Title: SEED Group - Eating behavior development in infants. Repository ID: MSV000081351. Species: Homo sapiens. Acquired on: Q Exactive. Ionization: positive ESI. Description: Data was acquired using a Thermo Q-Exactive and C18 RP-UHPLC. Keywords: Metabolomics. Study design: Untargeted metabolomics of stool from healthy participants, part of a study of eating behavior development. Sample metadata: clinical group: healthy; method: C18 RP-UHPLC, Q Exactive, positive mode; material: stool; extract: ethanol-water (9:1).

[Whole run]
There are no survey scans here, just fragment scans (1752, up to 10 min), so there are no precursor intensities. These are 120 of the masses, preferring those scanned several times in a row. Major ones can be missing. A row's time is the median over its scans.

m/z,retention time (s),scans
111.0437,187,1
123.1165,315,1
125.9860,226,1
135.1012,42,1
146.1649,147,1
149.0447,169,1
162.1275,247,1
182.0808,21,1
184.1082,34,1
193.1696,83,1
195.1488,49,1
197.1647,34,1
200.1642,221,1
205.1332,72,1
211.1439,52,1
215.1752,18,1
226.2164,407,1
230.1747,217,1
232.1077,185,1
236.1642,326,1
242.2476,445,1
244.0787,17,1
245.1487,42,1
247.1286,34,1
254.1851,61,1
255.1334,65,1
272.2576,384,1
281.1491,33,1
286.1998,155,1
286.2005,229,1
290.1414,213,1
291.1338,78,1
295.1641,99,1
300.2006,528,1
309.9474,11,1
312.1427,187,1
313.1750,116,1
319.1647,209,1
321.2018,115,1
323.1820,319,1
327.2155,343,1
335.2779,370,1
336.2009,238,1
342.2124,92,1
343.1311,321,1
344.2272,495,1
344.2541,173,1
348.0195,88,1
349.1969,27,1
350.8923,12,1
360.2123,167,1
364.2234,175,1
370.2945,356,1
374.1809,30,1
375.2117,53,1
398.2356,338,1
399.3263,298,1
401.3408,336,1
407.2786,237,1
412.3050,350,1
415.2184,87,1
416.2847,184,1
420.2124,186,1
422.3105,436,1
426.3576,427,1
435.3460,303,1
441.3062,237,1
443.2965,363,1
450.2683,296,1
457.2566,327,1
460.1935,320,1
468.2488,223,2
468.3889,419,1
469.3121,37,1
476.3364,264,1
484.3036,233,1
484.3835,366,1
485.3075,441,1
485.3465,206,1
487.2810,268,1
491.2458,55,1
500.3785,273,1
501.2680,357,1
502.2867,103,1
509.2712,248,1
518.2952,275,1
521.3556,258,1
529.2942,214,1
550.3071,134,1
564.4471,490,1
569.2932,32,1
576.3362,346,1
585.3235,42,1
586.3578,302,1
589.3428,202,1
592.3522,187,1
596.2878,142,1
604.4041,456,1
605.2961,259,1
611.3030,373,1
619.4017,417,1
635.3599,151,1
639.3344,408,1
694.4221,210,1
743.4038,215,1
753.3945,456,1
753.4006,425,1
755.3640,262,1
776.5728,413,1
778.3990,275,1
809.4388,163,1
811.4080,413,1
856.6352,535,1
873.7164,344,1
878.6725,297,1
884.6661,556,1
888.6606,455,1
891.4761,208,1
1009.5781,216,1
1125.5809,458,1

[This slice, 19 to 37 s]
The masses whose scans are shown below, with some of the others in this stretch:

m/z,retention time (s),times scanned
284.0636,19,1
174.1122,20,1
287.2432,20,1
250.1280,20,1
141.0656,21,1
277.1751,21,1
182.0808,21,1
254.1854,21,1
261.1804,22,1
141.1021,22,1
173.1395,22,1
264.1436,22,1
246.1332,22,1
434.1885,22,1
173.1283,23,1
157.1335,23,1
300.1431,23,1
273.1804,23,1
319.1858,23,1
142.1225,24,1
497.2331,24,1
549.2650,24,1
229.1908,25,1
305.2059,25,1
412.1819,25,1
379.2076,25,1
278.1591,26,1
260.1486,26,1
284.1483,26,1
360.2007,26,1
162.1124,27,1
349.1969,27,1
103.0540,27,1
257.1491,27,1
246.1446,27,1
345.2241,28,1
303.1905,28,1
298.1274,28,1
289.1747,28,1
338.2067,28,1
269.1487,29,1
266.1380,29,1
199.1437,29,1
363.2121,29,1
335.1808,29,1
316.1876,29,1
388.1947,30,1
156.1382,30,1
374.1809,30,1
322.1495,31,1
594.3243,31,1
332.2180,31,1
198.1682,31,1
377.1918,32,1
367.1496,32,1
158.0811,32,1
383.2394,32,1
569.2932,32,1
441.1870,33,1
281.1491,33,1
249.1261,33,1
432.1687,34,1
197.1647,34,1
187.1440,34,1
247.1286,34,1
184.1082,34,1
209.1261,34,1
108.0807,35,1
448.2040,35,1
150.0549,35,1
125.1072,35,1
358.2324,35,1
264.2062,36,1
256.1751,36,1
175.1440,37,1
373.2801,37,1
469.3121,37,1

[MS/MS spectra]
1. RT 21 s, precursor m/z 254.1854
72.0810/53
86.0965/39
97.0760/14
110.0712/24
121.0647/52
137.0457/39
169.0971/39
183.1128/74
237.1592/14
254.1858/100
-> Best ion formula, uncertain: C13H24N3O2+.
Fragment ions:
  m/z 254.1858 C13H24N3O2+ precursor
  m/z 237.1592 C13H21N2O2+ loss of NH3
  m/z 183.1128 C9H15N2O2+ loss of C4H9N
  m/z 169.0971 C8H13N2O2+ loss of C5H11N
  m/z 121.0647 C8H9O+
  m/z 110.0712 C5H8N3+
  m/z 97.0760 C5H9N2+
  m/z 86.0965 C5H12N+
  m/z 72.0810 C4H10N+

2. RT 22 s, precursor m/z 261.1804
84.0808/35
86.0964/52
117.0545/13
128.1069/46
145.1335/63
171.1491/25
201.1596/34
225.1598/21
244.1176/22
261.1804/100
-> C12H25N2O4+; most likely C12H24N2O4 as [M+H]+. No structure assigned.
Fragment ions:
  m/z 261.1804 C12H25N2O4+ precursor
  m/z 225.1598 C12H21N2O2+ loss of 2 H2O
  m/z 201.1596 C10H21N2O2+ loss of C2H4O2
  m/z 171.1491 C9H19N2O+ loss of C3H6O3
  m/z 145.1335 C7H17N2O+
  m/z 128.1069 C7H14NO+
  m/z 117.0545 C5H9O3+
  m/z 86.0964 C5H12N+
  m/z 84.0808 C5H10N+

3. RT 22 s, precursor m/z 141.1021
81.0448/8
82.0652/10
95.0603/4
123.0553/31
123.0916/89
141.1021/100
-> C7H13N2O+; most likely C7H12N2O as [M+H]+. No structure assigned.
Fragment ions:
  m/z 141.1021 C7H13N2O+ precursor
  m/z 123.0916 C7H11N2+ loss of H2O
  m/z 95.0603 C5H7N2+ loss of C2H6O
  m/z 82.0652 C5H8N+ loss of C2H5NO
  m/z 81.0448 C4H5N2+ loss of C3H8O

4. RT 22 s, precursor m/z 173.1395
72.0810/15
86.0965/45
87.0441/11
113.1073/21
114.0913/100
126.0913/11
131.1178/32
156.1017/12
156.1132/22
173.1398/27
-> Tentatively Acetylagmatine, CC(=O)NCCCCNC(=N)N or a related isomer (C7H16N4O, [M+H]+). Likely class: Carboxylic acids and derivatives.
Fragment ions:
  m/z 173.1398 C7H17N4O+ precursor
  m/z 156.1132 C7H14N3O+ loss of NH3
  m/z 131.1178 C6H15N2O+ loss of CH2N2
  m/z 114.0913 C6H12NO+ loss of CH5N3
  m/z 113.1073 C6H13N2+ loss of CH4N2O
  m/z 86.0965 C5H12N+ loss of C2H5N3O
  m/z 72.0810 C4H10N+
Structure candidates for C7H16N4O [M+H]+, most likely first:
  Acetylagmatine, CC(=O)NCCCCNC(=N)N: 0.26
  something else: 0.74

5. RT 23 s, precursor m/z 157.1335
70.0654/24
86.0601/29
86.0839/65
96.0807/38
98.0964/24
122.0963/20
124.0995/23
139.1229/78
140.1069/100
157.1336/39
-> The ion is C8H17N2O+.
Fragment ions:
  m/z 157.1336 C8H17N2O+ precursor
  m/z 140.1069 C8H14NO+ loss of NH3
  m/z 139.1229 C8H15N2+ loss of H2O
  m/z 122.0963 C8H12N+ loss of H2O + NH3
  m/z 98.0964 C6H12N+ loss of C2H5NO
  m/z 96.0807 C6H10N+ loss of C2H7NO
  m/z 86.0601 C4H8NO+ loss of C4H9N
  m/z 70.0654 C4H8N+ loss of C4H9NO

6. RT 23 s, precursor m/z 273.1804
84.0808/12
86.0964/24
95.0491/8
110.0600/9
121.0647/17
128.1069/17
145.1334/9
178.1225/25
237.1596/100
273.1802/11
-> C13H25N2O4+; most likely C13H24N2O4 as [M+H]+. No structure assigned.
Fragment ions:
  m/z 273.1802 C13H25N2O4+ precursor
  m/z 237.1596 C13H21N2O2+ loss of 2 H2O
  m/z 178.1225 C11H16NO+
  m/z 145.1334 C7H17N2O+
  m/z 128.1069 C7H14NO+
  m/z 121.0647 C8H9O+
  m/z 110.0600 C6H8NO+
  m/z 95.0491 C6H7O+
  m/z 86.0964 C5H12N+
  m/z 84.0808 C5H10N+

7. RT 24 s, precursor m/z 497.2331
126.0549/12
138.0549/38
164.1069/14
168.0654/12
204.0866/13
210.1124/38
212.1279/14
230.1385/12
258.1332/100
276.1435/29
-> C20H37N2O12+; most likely C20H36N2O12 as [M+H]+. No structure assigned. Likely class: Organooxygen compounds.
Fragment ions:
  m/z 276.1435 C12H22NO6+
  m/z 258.1332 C12H20NO5+
  m/z 230.1385 C11H20NO4+
  m/z 212.1279 C11H18NO3+
  m/z 210.1124 C11H16NO3+
  m/z 204.0866 C8H14NO5+
  m/z 168.0654 C8H10NO3+
  m/z 164.1069 C10H14NO+
  m/z 138.0549 C7H8NO2+
  m/z 126.0549 C6H8NO2+

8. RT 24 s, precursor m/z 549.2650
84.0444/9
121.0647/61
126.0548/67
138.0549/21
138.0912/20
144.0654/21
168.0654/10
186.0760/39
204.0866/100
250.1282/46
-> Formula candidates: C24H41N2O12+, score 0.75. Under C24H41N2O12+: fragments: 250.1282 C10H20NO6+, 204.0866 C8H14NO5+, 186.0760 C8H12NO4+, 168.0654 C8H10NO3+, 144.0654 C6H10NO3+, 138.0912 C8H12NO+, 138.0549 C7H8NO2+, 126.0548 C6H8NO2+, 121.0647 C8H9O+, 84.0444 C4H6NO+.

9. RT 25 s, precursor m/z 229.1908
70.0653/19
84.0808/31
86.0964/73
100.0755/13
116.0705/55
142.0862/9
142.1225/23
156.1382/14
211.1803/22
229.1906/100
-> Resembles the [M+H]+ spectrum of a known compound (CCCC(=O)NCCCCCNC(C)=O, m/z 215.1754); the precursor differs by +CH2. (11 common, 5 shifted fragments) Formula C12H24N2O2, [M+H]+. Treat the relationship as a lead only.
Fragment ions:
  m/z 229.1906 C12H25N2O2+ precursor
  m/z 211.1803 C12H23N2O+ loss of H2O
  m/z 156.1382 C9H18NO+ loss of C3H7NO
  m/z 142.1225 C8H16NO+ loss of C4H9NO
  m/z 116.0705 C5H10NO2+
  m/z 86.0964 C5H12N+
  m/z 84.0808 C5H10N+
  m/z 70.0653 C4H8N+

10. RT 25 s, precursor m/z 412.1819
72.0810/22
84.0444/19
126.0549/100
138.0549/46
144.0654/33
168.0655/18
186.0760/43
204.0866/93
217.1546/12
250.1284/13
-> C16H30NO11+; most likely C16H29NO11 as [M+H]+. No structure assigned. Likely class: Organooxygen compounds.
Fragment ions:
  m/z 250.1284 C10H20NO6+
  m/z 204.0866 C8H14NO5+
  m/z 186.0760 C8H12NO4+
  m/z 168.0655 C8H10NO3+
  m/z 144.0654 C6H10NO3+
  m/z 138.0549 C7H8NO2+
  m/z 126.0549 C6H8NO2+
  m/z 84.0444 C4H6NO+
  m/z 72.0810 C4H10N+
Structure candidates for C16H29NO11 [M+H]+, most likely first:
  CCOC1OC(CO)C(O)C(OC2OC(CO)C(O)C(O)C2O)C1NC(C)=O (in silico): 0.19
  something else: 0.81

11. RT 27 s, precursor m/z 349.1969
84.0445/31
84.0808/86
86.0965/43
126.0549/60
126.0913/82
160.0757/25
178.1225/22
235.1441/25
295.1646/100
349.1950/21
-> Best ion formula, uncertain: C15H29N2O7+. Another ion of the same compound would help confirm this.
Fragment ions:
  m/z 349.1950 C15H29N2O7+ precursor
  m/z 295.1646 C15H23N2O4+ loss of 3 H2O
  m/z 235.1441 C13H19N2O2+
  m/z 178.1225 C11H16NO+
  m/z 160.0757 C10H10NO+
  m/z 126.0913 C7H12NO+
  m/z 126.0549 C6H8NO2+
  m/z 86.0965 C5H12N+
  m/z 84.0808 C5H10N+
  m/z 84.0445 C4H6NO+

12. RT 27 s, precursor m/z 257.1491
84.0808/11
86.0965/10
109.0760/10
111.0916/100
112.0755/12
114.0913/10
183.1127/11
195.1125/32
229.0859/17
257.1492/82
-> Best ion formula, uncertain: C12H21N2O4+.
Fragment ions:
  m/z 257.1492 C12H21N2O4+ precursor
  m/z 195.1125 C10H15N2O2+ loss of C2H6O2
  m/z 183.1127 C9H15N2O2+ loss of C3H6O2
  m/z 114.0913 C6H12NO+
  m/z 112.0755 C6H10NO+
  m/z 111.0916 C6H11N2+
  m/z 109.0760 C6H9N2+
  m/z 86.0965 C5H12N+
  m/z 84.0808 C5H10N+

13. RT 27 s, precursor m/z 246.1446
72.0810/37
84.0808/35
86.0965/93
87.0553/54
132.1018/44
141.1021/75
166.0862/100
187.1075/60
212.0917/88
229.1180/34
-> Level 3: related to the [M+H]+ ion of aspartylleucine, CC(C)CC(NC(=O)C(N)CC(=O)O)C(=O)O, with +HN -O (-0.9840 Da). 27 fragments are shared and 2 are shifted. So [M+H]+ of C10H19N3O4. The formula is firmer than the structure.
Fragment ions:
  m/z 229.1180 C10H17N2O4+ loss of NH3
  m/z 187.1075 C8H15N2O3+ loss of C2H5NO
  m/z 166.0862 C9H12NO2+
  m/z 141.1021 C7H13N2O+
  m/z 132.1018 C6H14NO2+
  m/z 87.0553 C3H7N2O+
  m/z 86.0965 C5H12N+
  m/z 84.0808 C5H10N+
  m/z 72.0810 C4H10N+

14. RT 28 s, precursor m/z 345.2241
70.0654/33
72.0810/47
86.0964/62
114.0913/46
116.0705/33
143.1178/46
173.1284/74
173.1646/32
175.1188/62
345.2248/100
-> C14H29N6O4+; most likely C14H28N6O4 as [M+H]+. No structure assigned.
Fragment ions:
  m/z 345.2248 C14H29N6O4+ precursor
  m/z 175.1188 C6H15N4O2+
  m/z 173.1646 C9H21N2O+
  m/z 173.1284 C8H17N2O2+
  m/z 143.1178 C7H15N2O+
  m/z 116.0705 C5H10NO2+
  m/z 114.0913 C6H12NO+
  m/z 86.0964 C5H12N+
  m/z 72.0810 C4H10N+
  m/z 70.0654 C4H8N+
Structure candidates for C14H28N6O4 [M+H]+, most likely first:
  Gly-Ile-Arg, CCC(C)C(NC(=O)CN)C(=O)NC(CCCN=C(N)N)C(=O)O: 0.08
  glycylleucylarginine, CC(C)CC(NC(=O)CN)C(=O)NC(CCCN=C(N)N)C(=O)O: 0.07
  alanylvalylarginine, CC(N)C(=O)NC(C(=O)NC(CCCN=C(N)N)C(=O)O)C(C)C: 0.04
  something else: 0.81

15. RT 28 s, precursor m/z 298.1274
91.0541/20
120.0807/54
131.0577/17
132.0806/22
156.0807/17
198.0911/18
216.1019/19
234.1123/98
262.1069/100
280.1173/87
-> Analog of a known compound (O=CC(NC(Cc1ccccc1)C(=O)O)C(O)C(O)C(O)CO); mass difference -30.0106, -CH2O. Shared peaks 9, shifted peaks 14. Ion C14H20NO6+, neutral C14H19NO6. Treat the relationship as a lead only.
Fragment ions:
  m/z 280.1173 C14H18NO5+ loss of H2O
  m/z 262.1069 C14H16NO4+ loss of 2 H2O
  m/z 234.1123 C13H16NO3+ loss of CH2O2 + H2O
  m/z 216.1019 C13H14NO2+
  m/z 198.0911 C13H12NO+
  m/z 156.0807 C11H10N+
  m/z 132.0806 C9H10N+
  m/z 120.0807 C8H10N+
  m/z 91.0541 C7H7+

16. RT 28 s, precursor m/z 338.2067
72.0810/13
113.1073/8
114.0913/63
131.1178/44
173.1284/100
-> Formula only (level 4): C17H27N3O4, [M+H]+.
Fragment ions:
  m/z 173.1284 C8H17N2O2+
  m/z 131.1178 C6H15N2O+
  m/z 114.0913 C6H12NO+
  m/z 113.1073 C6H13N2+
  m/z 72.0810 C4H10N+

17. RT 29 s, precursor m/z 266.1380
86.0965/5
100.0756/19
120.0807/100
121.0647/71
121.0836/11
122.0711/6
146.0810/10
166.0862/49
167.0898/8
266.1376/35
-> The ion is C14H20NO4+. Likely class: Carboxylic acids and derivatives.
Fragment ions:
  m/z 266.1376 C14H20NO4+ precursor
  m/z 166.0862 C9H12NO2+
  m/z 146.0810 C6H12NO3+
  m/z 121.0647 C8H9O+
  m/z 120.0807 C8H10N+
  m/z 100.0756 C5H10NO+
  m/z 86.0965 C5H12N+

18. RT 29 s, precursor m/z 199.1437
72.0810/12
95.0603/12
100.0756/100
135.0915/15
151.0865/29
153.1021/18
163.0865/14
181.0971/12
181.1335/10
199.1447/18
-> The ion is C10H19N2O2+.
Fragment ions:
  m/z 199.1447 C10H19N2O2+ precursor
  m/z 181.1335 C10H17N2O+ loss of H2O
  m/z 153.1021 C8H13N2O+ loss of C2H6O
  m/z 151.0865 C8H11N2O+
  m/z 135.0915 C8H11N2+
  m/z 100.0756 C5H10NO+ loss of C5H9NO
  m/z 95.0603 C5H7N2+
  m/z 72.0810 C4H10N+

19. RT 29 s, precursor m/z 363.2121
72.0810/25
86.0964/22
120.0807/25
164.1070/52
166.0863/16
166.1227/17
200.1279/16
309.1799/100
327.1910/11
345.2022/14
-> C16H31N2O7+; most likely C16H30N2O7 as [M+H]+. No structure assigned.
Fragment ions:
  m/z 345.2022 C16H29N2O6+ loss of H2O
  m/z 327.1910 C16H27N2O5+ loss of 2 H2O
  m/z 309.1799 C16H25N2O4+ loss of 3 H2O
  m/z 200.1279 C10H18NO3+
  m/z 166.1227 C10H16NO+
  m/z 166.0863 C9H12NO2+
  m/z 164.1070 C10H14NO+
  m/z 120.0807 C8H10N+
  m/z 86.0964 C5H12N+
  m/z 72.0810 C4H10N+
Structure candidates for C16H30N2O7 [M+H]+, most likely first:
  CC(C)C(NC(=O)C(NCC1(O)OCCC(O)C1O)C(C)C)C(=O)O (in silico): 0.11
  CC(C)C(NC(=O)C(NCC(=O)C(O)C(O)C(C)O)C(C)C)C(=O)O (in silico): 0.03
  something else: 0.86

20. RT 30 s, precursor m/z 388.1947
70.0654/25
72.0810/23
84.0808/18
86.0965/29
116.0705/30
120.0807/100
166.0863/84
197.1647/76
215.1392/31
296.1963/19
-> By mass alone: 120.0807 C8H10N+, 116.0705 C5H10NO2+, 86.0965 C5H12N+, 84.0808 C5H10N+, 72.0810 C4H10N+, 70.0654 C4H8N+. Commonly read as 120.0807 (phenylalanine immonium), 86.0965 (leucine or isoleucine immonium), 84.0808 (lysine or pipecolate immonium), though other structures fit.

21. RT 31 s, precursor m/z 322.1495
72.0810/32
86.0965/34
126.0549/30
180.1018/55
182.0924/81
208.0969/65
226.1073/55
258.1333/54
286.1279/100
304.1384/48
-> C13H24NO8+; most likely C13H23NO8 as [M+H]+. No structure assigned. Likely class: Carboxylic acids and derivatives.
Fragment ions:
  m/z 304.1384 C13H22NO7+ loss of H2O
  m/z 286.1279 C13H20NO6+ loss of 2 H2O
  m/z 258.1333 C12H20NO5+ loss of CH2O2 + H2O
  m/z 226.1073 C11H16NO4+
  m/z 208.0969 C11H14NO3+
  m/z 180.1018 C10H14NO2+
  m/z 126.0549 C6H8NO2+
  m/z 86.0965 C5H12N+
  m/z 72.0810 C4H10N+

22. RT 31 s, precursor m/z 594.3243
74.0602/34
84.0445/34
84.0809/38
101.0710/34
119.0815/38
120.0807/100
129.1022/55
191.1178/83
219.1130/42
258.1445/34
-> C27H44N7O8+; most likely C27H43N7O8 as [M+H]+. No structure assigned. Likely class: Polypeptides.
Fragment ions:
  m/z 258.1445 C11H20N3O4+
  m/z 219.1130 C12H15N2O2+
  m/z 191.1178 C11H15N2O+
  m/z 129.1022 C6H13N2O+
  m/z 120.0807 C8H10N+
  m/z 119.0815 C4H11N2O2+
  m/z 101.0710 C4H9N2O+
  m/z 84.0809 C5H10N+
  m/z 84.0445 C4H6NO+
  m/z 74.0602 C3H8NO+
Structure candidates for C27H43N7O8 [M+H]+, most likely first:
  CC(N)C(=O)NC(Cc1ccccc1)C(=O)NC(C(=O)NC(CCC(N)=O)C(=O)NC(CCCCN)C(=O)O)C(C)O (in silico): 0.18
  something else: 0.82

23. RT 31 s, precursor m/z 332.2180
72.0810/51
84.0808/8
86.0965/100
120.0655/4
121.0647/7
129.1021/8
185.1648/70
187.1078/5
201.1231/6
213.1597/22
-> C15H30N3O5+; most likely C15H29N3O5 as [M+H]+. No structure assigned.
Fragment ions:
  m/z 213.1597 C11H21N2O2+
  m/z 201.1231 C9H17N2O3+
  m/z 187.1078 C8H15N2O3+
  m/z 185.1648 C10H21N2O+
  m/z 129.1021 C6H13N2O+
  m/z 121.0647 C8H9O+
  m/z 120.0655 C4H10NO3+
  m/z 86.0965 C5H12N+
  m/z 84.0808 C5H10N+
  m/z 72.0810 C4H10N+
Structure candidates for C15H29N3O5 [M+H]+, most likely first:
  Leu-Val-Thr, CC(C)CC(N)C(=O)NC(C(=O)NC(C(=O)O)C(C)O)C(C)C: 0.09
  Ile-Val-Thr, CCC(C)C(N)C(=O)NC(C(=O)NC(C(=O)O)C(C)O)C(C)C: 0.03
  something else: 0.88

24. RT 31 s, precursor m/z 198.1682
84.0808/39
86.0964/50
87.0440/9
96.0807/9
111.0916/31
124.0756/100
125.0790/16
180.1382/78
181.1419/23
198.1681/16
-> The ion is C11H21N2O+. What was isolated is the M+1 isotope of that ion.

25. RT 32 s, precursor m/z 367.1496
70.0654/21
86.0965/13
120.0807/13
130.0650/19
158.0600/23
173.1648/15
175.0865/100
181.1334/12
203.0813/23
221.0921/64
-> C17H23N2O7+; most likely C17H22N2O7 as [M+H]+. No structure assigned. A better scan would help confirm this.
Fragment ions:
  m/z 221.0921 C11H13N2O3+
  m/z 203.0813 C11H11N2O2+
  m/z 181.1334 C10H17N2O+
  m/z 175.0865 C10H11N2O+
  m/z 158.0600 C10H8NO+
  m/z 130.0650 C9H8N+
  m/z 120.0807 C8H10N+
  m/z 86.0965 C5H12N+
  m/z 70.0654 C4H8N+

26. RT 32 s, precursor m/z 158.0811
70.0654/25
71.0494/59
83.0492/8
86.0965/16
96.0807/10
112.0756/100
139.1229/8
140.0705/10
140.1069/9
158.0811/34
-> C7H12NO3+; most likely C7H11NO3 as [M+H]+. No structure assigned.
Fragment ions:
  m/z 158.0811 C7H12NO3+ precursor
  m/z 140.0705 C7H10NO2+ loss of H2O
  m/z 112.0756 C6H10NO+ loss of CH2O2
  m/z 96.0807 C6H10N+ loss of CH2O3
  m/z 86.0965 C5H12N+ loss of C2O3
  m/z 83.0492 C5H7O+ loss of C2H5NO2
  m/z 71.0494 C4H7O+ loss of C3H5NO2
  m/z 70.0654 C4H8N+ loss of C3H4O3

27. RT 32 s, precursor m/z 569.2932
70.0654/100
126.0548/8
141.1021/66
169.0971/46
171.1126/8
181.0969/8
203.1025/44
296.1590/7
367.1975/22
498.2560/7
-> C25H41N6O9+; most likely C25H40N6O9 as [M+H]+. No structure assigned. Likely class: Polypeptides.
Fragment ions:
  m/z 498.2560 C22H36N5O8+ loss of C3H5NO
  m/z 203.1025 C8H15N2O4+
  m/z 181.0969 C9H13N2O2+
  m/z 171.1126 C8H15N2O2+
  m/z 169.0971 C8H13N2O2+
  m/z 141.1021 C7H13N2O+
  m/z 126.0548 C6H8NO2+
  m/z 70.0654 C4H8N+
Structure candidates for C25H40N6O9 [M+H]+, most likely first:
  CC(N)C(=O)N1CCCC1C(=O)N1CCCC1C(=O)NC(C(=O)N1CCCC1C(=O)NC(CO)C(=O)O)C(C)O (in silico): 0.17
  something else: 0.83

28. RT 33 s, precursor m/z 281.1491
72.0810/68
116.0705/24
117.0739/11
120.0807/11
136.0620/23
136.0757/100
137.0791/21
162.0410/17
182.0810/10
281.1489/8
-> The ion is C14H21N2O4+. Likely class: Carboxylic acids and derivatives.
Fragment ions:
  m/z 281.1489 C14H21N2O4+ precursor
  m/z 182.0810 C9H12NO3+ loss of C5H9NO
  m/z 136.0757 C8H10NO+
  m/z 120.0807 C8H10N+
  m/z 116.0705 C5H10NO2+
  m/z 72.0810 C4H10N+

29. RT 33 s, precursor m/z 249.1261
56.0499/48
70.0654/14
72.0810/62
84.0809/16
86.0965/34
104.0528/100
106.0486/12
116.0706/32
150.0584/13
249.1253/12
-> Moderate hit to met-val, CSCCC(N)C(=O)NC(C(=O)O)C(C)C; C10H20N2O3S as [M+H]+. The formula is firmer than the structure. Class: Organic acids and derivatives > Carboxylic acids and derivatives.
Fragment ions:
  m/z 249.1253 C10H21N2O3S+ precursor
  m/z 116.0706 C5H10NO2+
  m/z 104.0528 C4H10NS+
  m/z 86.0965 C5H12N+
  m/z 84.0809 C5H10N+
  m/z 72.0810 C4H10N+
  m/z 70.0654 C4H8N+
  m/z 56.0499 C3H6N+

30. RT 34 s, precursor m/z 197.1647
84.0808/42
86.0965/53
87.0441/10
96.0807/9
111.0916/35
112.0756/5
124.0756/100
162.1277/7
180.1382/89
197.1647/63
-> The ion is C11H21N2O+.
Fragment ions:
  m/z 197.1647 C11H21N2O+ precursor
  m/z 180.1382 C11H18NO+ loss of NH3
  m/z 162.1277 C11H16N+ loss of H2O + NH3
  m/z 124.0756 C7H10NO+ loss of C4H11N
  m/z 112.0756 C6H10NO+ loss of C5H11N
  m/z 111.0916 C6H11N2+ loss of C5H10O
  m/z 96.0807 C6H10N+
  m/z 86.0965 C5H12N+
  m/z 84.0808 C5H10N+

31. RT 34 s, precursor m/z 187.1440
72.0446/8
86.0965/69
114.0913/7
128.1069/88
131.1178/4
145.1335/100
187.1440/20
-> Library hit: N-(5-acetamidopentyl)acetamide; C9H18N2O2; [M+H]+; C(C)(=O)NCCCCCNC(C)=O. Class: Organic acids and derivatives > Carboxylic acids and derivatives.
Fragment ions:
  m/z 187.1440 C9H19N2O2+ precursor
  m/z 145.1335 C7H17N2O+ loss of C2H2O
  m/z 131.1178 C6H15N2O+ loss of C3H4O
  m/z 128.1069 C7H14NO+ loss of C2H5NO
  m/z 114.0913 C6H12NO+ loss of C3H7NO
  m/z 86.0965 C5H12N+
  m/z 72.0446 C3H6NO+

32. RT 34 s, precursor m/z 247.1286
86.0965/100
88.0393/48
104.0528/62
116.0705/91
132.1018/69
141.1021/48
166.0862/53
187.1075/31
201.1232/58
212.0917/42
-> The ion is C10H19N2O5+. Likely class: Carboxylic acids and derivatives.
Fragment ions:
  m/z 212.0917 C10H14NO4+ loss of H2O + NH3
  m/z 201.1232 C9H17N2O3+ loss of CH2O2
  m/z 187.1075 C8H15N2O3+ loss of C2H4O2
  m/z 166.0862 C9H12NO2+
  m/z 141.1021 C7H13N2O+
  m/z 132.1018 C6H14NO2+
  m/z 116.0705 C5H10NO2+
  m/z 88.0393 C3H6NO2+
  m/z 86.0965 C5H12N+

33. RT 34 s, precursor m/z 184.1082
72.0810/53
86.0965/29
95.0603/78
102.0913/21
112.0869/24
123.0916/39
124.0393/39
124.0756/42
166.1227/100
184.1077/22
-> Best ion formula, uncertain: C8H14N3O2+.
Fragment ions:
  m/z 184.1077 C8H14N3O2+ precursor
  m/z 124.0756 C7H10NO+ loss of CH4N2O
  m/z 124.0393 C6H6NO2+ loss of C2H8N2
  m/z 123.0916 C7H11N2+ loss of CH3NO2
  m/z 112.0869 C5H10N3+ loss of C3H4O2
  m/z 102.0913 C5H12NO+ loss of C3H2N2O
  m/z 95.0603 C5H7N2+ loss of C3H7NO2
  m/z 86.0965 C5H12N+ loss of C3H2N2O2
  m/z 72.0810 C4H10N+

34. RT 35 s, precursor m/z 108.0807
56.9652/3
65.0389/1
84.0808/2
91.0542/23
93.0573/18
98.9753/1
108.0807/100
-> C7H10N+; most likely C7H9N as [M+H]+. No structure assigned. Likely class: Benzene and substituted derivatives.
Fragment ions:
  m/z 108.0807 C7H10N+ precursor
  m/z 93.0573 C6H7N+•
  m/z 91.0542 C7H7+ loss of NH3
  m/z 65.0389 C5H5+ loss of C2H5N
Structure candidates for C7H9N [M+H]+, most likely first:
  4-Methylaniline, Cc1ccc(N)cc1: 0.19
  o-Toluidine, Cc1ccccc1N: 0.15
  something else: 0.66

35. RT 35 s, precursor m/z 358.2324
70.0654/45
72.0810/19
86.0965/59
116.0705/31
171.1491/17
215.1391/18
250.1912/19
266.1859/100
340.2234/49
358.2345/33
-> Best ion formula, uncertain: C17H32N3O5+.
Fragment ions:
  m/z 358.2345 C17H32N3O5+ precursor
  m/z 340.2234 C17H30N3O4+ loss of H2O
  m/z 266.1859 C14H24N3O2+ loss of C3H8O3
  m/z 250.1912 C14H24N3O+
  m/z 215.1391 C10H19N2O3+
  m/z 171.1491 C9H19N2O+
  m/z 116.0705 C5H10NO2+
  m/z 86.0965 C5H12N+
  m/z 72.0810 C4H10N+
  m/z 70.0654 C4H8N+

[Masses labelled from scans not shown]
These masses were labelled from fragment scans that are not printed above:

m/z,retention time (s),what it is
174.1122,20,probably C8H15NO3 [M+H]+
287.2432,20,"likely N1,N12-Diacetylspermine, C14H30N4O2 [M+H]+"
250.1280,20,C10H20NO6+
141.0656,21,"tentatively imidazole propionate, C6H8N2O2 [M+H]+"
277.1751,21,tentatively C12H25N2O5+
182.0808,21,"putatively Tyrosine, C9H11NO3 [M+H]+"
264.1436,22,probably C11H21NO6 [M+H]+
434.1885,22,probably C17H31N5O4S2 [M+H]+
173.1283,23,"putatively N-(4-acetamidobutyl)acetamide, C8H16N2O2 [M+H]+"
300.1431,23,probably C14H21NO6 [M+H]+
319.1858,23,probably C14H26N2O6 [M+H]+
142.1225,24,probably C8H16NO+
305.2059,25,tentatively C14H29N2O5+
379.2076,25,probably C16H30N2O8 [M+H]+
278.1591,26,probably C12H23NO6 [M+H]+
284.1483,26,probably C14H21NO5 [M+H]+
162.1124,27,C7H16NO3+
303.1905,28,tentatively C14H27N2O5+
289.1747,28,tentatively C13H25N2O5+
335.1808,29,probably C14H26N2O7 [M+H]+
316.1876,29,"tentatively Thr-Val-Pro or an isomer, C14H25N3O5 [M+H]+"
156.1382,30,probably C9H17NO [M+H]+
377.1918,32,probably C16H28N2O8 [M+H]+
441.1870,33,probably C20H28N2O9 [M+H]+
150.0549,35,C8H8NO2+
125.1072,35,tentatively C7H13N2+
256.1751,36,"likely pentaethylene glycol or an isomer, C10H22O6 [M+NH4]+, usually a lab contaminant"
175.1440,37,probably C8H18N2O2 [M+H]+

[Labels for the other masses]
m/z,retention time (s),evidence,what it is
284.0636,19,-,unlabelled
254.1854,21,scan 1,tentatively C13H24N3O2+
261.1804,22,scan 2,probably C12H24N2O4 [M+H]+
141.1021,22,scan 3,probably C7H12N2O [M+H]+
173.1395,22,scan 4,"tentatively Acetylagmatine or an isomer, C7H16N4O [M+H]+"
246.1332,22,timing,probably [M+H-H2O]+ of the molecule that gives 264.1436 (C11H21NO6)
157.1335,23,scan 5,C8H17N2O+
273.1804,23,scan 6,probably C13H24N2O4 [M+H]+
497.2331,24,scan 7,probably C20H36N2O12 [M+H]+
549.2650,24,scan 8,unlabelled
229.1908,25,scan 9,probably C12H24N2O2 [M+H]+
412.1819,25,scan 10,probably C16H29NO11 [M+H]+
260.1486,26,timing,probably [M+H-H2O]+ of the molecule that gives 278.1591 (C12H23NO6)
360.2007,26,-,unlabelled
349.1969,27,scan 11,tentatively C15H29N2O7+
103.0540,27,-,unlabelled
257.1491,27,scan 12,tentatively C12H21N2O4+
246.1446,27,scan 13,probably C10H19N3O4 [M+H]+
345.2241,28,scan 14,probably C14H28N6O4 [M+H]+
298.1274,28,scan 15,C14H20NO6+
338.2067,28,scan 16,probably C17H27N3O4 [M+H]+
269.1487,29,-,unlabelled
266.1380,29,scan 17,C14H20NO4+
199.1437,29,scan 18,C10H19N2O2+
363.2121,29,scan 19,probably C16H30N2O7 [M+H]+
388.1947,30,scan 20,unlabelled
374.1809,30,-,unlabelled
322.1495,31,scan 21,probably C13H23NO8 [M+H]+
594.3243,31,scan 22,probably C27H43N7O8 [M+H]+
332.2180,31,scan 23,probably C15H29N3O5 [M+H]+
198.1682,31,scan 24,perhaps an isotope peak of C11H21N2O+
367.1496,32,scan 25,probably C17H22N2O7 [M+H]+
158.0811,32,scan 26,probably C7H11NO3 [M+H]+
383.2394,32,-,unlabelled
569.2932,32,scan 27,probably C25H40N6O9 [M+H]+
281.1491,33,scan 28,C14H21N2O4+
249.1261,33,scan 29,"tentatively met-val or an isomer, C10H20N2O3S [M+H]+"
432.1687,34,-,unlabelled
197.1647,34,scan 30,C11H21N2O+
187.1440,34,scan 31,"putatively N-(5-acetamidopentyl)acetamide, C9H18N2O2 [M+H]+"
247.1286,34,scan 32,C10H19N2O5+
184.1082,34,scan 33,tentatively C8H14N3O2+
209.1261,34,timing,probably [M+Na]+ of the molecule that gives 187.1440 (putatively N-(5-acetamidopentyl)acetamide)
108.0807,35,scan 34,probably C7H9N [M+H]+
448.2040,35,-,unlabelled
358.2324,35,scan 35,tentatively C17H32N3O5+
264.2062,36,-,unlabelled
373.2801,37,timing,probably [2M+H]+ of the molecule that gives 187.1440 (putatively N-(5-acetamidopentyl)acetamide)
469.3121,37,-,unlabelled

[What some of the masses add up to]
- At 22 s, 2 masses probably come from one molecule, C11H21NO6: 264.1436 [M+H]+ and 246.1332 [M+H-H2O]+.
- At 26 s, 2 masses probably come from one molecule, C12H23NO6: 278.1591 [M+H]+ and 260.1486 [M+H-H2O]+.
- At 34 s, 3 masses probably come from one molecule, putatively N-(5-acetamidopentyl)acetamide (C9H18N2O2): 187.1440 [M+H]+, 209.1261 [M+Na]+ and 373.2801 [2M+H]+.